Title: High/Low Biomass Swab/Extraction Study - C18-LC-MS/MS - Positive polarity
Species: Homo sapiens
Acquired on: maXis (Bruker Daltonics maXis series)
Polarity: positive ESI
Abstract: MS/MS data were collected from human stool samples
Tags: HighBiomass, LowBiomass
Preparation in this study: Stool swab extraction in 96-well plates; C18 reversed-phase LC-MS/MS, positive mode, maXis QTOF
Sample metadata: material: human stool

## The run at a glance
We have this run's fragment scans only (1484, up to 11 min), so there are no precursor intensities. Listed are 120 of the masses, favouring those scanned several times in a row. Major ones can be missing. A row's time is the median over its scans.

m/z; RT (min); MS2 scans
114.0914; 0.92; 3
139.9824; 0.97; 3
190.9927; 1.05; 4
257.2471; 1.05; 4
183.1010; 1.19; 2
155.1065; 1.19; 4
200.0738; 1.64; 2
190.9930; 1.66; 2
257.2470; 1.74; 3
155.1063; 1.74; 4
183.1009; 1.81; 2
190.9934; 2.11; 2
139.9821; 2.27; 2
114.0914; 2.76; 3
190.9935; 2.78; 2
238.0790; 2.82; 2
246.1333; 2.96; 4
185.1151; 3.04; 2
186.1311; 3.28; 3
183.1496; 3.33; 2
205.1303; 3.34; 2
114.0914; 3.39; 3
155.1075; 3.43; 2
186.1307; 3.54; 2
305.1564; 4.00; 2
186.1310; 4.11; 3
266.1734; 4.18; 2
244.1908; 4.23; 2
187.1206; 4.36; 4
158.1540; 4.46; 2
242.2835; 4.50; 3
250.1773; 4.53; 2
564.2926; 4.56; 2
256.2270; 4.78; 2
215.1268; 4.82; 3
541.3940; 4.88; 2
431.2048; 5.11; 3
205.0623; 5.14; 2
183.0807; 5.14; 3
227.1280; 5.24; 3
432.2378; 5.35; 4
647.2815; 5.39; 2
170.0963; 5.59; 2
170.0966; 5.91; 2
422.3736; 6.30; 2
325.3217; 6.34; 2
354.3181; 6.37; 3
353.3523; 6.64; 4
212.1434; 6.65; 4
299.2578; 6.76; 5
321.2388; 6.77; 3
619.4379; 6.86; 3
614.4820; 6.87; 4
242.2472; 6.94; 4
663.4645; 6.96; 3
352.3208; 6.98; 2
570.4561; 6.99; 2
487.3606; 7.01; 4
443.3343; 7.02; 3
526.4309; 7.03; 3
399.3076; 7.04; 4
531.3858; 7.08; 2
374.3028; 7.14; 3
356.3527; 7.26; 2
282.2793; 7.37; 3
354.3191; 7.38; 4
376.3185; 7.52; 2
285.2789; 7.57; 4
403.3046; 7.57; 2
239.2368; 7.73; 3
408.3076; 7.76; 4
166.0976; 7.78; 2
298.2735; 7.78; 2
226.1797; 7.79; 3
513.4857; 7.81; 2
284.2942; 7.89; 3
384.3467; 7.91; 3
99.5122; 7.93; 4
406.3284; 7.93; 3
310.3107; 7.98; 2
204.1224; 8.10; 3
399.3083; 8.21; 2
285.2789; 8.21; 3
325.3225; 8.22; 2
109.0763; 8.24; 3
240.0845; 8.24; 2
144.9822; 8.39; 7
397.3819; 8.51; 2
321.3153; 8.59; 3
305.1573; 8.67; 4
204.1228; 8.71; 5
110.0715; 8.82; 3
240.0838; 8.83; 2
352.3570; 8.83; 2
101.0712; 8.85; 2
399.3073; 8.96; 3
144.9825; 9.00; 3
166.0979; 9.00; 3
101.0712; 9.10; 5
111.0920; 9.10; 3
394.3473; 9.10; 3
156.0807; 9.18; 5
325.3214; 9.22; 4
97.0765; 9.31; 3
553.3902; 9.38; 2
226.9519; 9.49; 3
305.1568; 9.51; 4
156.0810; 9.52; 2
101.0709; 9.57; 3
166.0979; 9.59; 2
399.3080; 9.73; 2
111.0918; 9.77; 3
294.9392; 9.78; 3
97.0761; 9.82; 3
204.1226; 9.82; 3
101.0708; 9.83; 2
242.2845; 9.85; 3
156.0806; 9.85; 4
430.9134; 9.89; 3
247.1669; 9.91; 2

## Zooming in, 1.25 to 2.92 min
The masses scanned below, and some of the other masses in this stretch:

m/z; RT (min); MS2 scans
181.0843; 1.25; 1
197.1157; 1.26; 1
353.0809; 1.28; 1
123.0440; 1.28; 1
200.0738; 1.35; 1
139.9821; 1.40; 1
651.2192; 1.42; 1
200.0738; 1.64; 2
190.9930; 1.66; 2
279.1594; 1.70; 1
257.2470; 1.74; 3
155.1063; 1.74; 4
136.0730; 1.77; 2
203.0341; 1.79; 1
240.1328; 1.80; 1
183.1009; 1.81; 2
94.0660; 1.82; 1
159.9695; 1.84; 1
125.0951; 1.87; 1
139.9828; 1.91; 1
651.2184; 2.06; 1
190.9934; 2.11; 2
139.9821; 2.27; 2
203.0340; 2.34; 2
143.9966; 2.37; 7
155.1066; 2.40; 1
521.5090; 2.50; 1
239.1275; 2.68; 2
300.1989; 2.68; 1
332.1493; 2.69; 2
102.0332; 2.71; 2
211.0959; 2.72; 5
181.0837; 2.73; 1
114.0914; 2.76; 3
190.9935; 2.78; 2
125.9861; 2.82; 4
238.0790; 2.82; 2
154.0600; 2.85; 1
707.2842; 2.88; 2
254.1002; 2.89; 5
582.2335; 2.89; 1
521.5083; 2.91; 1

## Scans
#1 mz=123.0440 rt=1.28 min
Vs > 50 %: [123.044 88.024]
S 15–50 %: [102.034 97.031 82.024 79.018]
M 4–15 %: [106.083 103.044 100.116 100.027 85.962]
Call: Ion formula probably C7H7O2+. This ion alone may not settle the call. Some main peaks are unassigned, so the spectrum may be mixed.

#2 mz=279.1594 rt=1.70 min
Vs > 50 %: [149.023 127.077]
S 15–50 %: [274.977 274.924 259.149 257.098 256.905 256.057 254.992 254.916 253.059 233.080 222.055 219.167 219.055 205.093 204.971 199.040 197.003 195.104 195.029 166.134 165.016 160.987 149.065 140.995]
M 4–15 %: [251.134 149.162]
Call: Ion formula probably C16H23O4+. Some main peaks are unassigned, so the spectrum may be mixed.

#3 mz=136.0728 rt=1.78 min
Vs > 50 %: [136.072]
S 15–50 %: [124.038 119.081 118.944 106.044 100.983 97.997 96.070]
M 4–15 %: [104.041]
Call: Ion formula probably C6H11NNaO+. This ion alone may not settle the call. Some main peaks are unassigned, so the spectrum may be mixed.

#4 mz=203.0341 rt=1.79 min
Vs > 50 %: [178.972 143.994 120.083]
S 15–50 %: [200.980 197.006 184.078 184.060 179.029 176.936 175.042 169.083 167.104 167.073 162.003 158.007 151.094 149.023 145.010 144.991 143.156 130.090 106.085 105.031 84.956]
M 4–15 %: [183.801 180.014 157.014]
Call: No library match. No confident formula.

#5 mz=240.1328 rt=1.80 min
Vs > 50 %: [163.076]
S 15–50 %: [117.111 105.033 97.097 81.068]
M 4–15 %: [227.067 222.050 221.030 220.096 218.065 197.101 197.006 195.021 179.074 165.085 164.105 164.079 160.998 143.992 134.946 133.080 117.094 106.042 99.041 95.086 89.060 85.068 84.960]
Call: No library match. No confident formula. Small ions: 95.086 C7H11+, 89.060 C4H9O2+.

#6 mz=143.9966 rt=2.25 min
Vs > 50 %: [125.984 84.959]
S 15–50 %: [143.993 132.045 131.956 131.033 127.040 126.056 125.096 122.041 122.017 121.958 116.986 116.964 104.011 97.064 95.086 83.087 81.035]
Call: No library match. No confident formula. Neutral losses: HCN to 116.986.

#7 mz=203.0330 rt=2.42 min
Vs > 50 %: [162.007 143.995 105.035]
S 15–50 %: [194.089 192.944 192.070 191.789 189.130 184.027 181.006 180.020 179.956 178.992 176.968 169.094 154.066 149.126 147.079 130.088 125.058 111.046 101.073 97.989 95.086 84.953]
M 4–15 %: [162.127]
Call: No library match. No confident formula.

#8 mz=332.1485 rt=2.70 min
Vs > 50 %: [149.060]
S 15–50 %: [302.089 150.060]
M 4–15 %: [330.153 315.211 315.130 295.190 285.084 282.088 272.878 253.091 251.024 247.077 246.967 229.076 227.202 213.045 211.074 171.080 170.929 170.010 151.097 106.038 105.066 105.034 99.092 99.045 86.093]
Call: Ion formula probably C18H22NO5+. This scan alone may not settle the call.
Assigned peaks: 99.045 = C5H7O2+; 105.034 = C7H5O+; 149.060 = C9H9O2+; 151.097 = C6H15O4+; 171.080 = C12H11O+; 211.074 = C14H11O2+; 247.077 = C17H11O2+

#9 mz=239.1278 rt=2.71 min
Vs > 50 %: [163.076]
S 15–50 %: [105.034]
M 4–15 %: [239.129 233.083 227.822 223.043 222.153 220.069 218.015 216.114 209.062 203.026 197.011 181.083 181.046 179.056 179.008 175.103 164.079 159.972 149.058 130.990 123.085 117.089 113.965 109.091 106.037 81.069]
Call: C13H19O4+; most likely C13H18O4 as [M+H]+. No structure assigned.
Assigned peaks: 81.069 = C6H9+; 105.034 = C7H5O+; 163.076 = C10H11O2+; 239.129 = C13H19O4+ (precursor)
Structure candidates for C13H18O4 [M+H]+, most likely first: 1-(2-hydroxypropoxy)propan-2-yl benzoate, CC(O)COCC(C)OC(=O)c1ccccc1 (6%); 1-(1-hydroxypropan-2-yloxy)propan-2-yl benzoate, CC(CO)OCC(C)OC(=O)c1ccccc1 (4%); something else (90%)

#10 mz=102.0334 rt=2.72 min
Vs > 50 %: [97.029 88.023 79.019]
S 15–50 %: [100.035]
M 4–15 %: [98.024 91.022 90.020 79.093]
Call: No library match. No confident formula.

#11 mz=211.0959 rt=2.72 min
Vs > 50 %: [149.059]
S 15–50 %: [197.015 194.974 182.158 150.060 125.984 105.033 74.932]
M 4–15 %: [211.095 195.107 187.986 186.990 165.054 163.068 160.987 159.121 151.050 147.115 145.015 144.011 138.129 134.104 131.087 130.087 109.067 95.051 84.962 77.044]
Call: Ion formula probably C11H15O4+. This scan alone may not settle the call. Some main peaks are unassigned, so the spectrum may be mixed.

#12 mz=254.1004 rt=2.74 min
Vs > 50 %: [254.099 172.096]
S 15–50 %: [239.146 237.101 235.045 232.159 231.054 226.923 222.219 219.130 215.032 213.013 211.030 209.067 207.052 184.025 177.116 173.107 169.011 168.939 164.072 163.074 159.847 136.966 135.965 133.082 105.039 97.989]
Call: Ion formula probably C10H17NNaO5+. This ion alone may not settle the call. Some main peaks are unassigned, so the spectrum may be mixed.

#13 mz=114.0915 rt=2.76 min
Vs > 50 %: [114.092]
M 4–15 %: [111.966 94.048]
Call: Ion formula C6H12NO+; adduct and structure open. This scan alone may not settle the call.

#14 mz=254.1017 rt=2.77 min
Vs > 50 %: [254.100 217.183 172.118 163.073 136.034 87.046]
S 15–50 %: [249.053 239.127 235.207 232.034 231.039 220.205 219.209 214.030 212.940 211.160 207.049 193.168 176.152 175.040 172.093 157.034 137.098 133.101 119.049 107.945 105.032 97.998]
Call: Ion formula probably C10H17NNaO5+. This scan alone may not settle the call. Some main peaks are unassigned, so the spectrum may be mixed.

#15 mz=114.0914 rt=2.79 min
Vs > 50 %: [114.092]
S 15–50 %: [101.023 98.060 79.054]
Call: C6H12NO+; most likely C6H11NO as [M+H]+. No structure assigned.
Assigned peaks: 79.054 = C6H7+; 98.060 = C5H8NO+; 114.092 = C6H12NO+ (precursor)
Structure candidates for C6H11NO [M+H]+, most likely first: 6-oxabicyclo[3.1.1]heptan-2-amine, NC1CCC2CC1O2 (5%); 4-methoxy-3-methylbut-3-en-2-imine, COC=C(C)C(C)=N (4%); 8-oxa-3-azabicyclo[3.2.1]octane, C1CC2CNCC1O2 (3%); something else (88%)

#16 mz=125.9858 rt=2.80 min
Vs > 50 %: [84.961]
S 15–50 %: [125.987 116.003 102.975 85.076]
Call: Likely calcium adduct ion: CaC3H4NO2+. This scan alone may not settle the call.

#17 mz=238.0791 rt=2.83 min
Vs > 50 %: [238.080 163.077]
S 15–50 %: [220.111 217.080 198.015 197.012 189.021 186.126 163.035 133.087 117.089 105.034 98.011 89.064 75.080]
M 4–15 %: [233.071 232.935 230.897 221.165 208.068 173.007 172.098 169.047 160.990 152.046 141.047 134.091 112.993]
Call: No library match. Formula candidates: C8H11F3N3O2+ 0.15. Neutral losses: CH2O to 208.068. Small ions: 75.080 C4H11O+.

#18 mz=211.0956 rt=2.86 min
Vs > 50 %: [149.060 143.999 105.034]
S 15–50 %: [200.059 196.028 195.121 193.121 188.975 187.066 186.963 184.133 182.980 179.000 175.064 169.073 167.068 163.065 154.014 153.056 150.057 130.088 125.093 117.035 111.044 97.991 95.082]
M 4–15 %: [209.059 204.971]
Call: Ion formula probably C11H15O4+. This scan alone may not settle the call. Some main peaks are unassigned, so the spectrum may be mixed.

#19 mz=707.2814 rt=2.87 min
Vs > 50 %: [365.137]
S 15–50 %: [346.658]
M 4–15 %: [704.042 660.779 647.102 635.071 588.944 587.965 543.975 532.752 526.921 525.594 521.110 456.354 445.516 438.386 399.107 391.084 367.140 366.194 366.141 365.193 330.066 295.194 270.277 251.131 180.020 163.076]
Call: [2M+Na]+ of C20H22O5; a weak lead is Di(propylene glycol) dibenzoate, CC(COCC(C)OC(=O)c1ccccc1)OC(=O)c1ccccc1 or something close to it. This ion alone may not settle the call.
Assigned peaks: 163.076 = C10H11O2+; 367.140 = C18H23O8+; 391.084 = C22H15O7+

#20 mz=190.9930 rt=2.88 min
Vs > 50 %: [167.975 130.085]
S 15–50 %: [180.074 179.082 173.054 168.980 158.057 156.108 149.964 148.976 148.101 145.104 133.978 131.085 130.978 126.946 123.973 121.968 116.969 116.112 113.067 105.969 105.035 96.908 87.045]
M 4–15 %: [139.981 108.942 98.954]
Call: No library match. No confident formula.

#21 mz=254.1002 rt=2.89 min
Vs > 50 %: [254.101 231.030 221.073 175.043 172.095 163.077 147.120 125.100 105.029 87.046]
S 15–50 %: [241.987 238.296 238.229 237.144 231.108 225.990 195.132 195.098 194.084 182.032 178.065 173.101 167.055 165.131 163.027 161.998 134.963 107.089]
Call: Ion formula C10H17NNaO5+; adduct and structure open. This scan alone may not settle the call. Some main peaks are unassigned, so the spectrum may be mixed.

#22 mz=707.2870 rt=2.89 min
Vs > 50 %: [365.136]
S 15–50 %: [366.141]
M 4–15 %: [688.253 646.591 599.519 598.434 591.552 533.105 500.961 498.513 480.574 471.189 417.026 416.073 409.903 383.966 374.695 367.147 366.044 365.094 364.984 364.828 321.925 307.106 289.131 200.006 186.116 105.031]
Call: Ion formula probably C40H44NaO10+. This ion alone may not settle the call.

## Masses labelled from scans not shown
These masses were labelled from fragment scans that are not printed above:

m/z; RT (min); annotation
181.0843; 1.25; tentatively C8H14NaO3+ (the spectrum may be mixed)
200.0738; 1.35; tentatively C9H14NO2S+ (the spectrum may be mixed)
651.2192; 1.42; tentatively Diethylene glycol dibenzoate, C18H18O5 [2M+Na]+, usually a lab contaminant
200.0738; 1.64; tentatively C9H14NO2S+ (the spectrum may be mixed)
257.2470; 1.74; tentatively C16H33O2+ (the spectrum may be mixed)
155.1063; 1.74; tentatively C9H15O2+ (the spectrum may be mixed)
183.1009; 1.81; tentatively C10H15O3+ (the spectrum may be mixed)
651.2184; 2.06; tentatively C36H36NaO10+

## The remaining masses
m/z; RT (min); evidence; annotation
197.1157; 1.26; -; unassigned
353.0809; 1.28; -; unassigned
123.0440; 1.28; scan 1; tentatively C7H7O2+ (the spectrum may be mixed)
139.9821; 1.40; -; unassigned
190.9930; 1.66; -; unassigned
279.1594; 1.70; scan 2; tentatively C16H23O4+ (the spectrum may be mixed)
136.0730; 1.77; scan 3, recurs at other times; tentatively C6H11NNaO+ (the spectrum may be mixed) (perhaps background, or a peak's tail)
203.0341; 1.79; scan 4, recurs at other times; unassigned (perhaps background, or a peak's tail)
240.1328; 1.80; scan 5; unassigned
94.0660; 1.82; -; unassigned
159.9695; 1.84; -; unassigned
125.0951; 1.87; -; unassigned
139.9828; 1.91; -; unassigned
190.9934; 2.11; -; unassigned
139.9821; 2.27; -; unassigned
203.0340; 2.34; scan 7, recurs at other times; unassigned (perhaps background, or a peak's tail)
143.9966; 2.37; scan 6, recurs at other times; unassigned (perhaps background, or a peak's tail)
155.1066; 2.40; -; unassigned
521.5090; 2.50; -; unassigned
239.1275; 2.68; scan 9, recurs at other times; probably C13H18O4 [M+H]+ (perhaps background, or a peak's tail)
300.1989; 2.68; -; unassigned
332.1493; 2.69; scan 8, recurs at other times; tentatively C18H22NO5+ (perhaps background, or a peak's tail)
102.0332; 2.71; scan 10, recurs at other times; unassigned (perhaps background, or a peak's tail)
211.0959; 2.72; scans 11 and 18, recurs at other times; tentatively C11H15O4+ (the spectrum may be mixed) (perhaps background, or a peak's tail)
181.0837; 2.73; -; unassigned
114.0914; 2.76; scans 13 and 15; probably C6H11NO [M+H]+
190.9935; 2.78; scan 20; unassigned
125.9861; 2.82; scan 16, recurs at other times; probably a calcium adduct ion (perhaps background, or a peak's tail)
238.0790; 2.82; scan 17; unassigned
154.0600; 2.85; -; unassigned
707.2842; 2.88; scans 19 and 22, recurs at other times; tentatively Di(propylene glycol) dibenzoate or an isomer, C20H22O5 [2M+Na]+, usually a lab contaminant (perhaps background, or a peak's tail)
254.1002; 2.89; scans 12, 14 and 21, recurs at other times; tentatively C10H17NNaO5+ (the spectrum may be mixed) (perhaps background, or a peak's tail)
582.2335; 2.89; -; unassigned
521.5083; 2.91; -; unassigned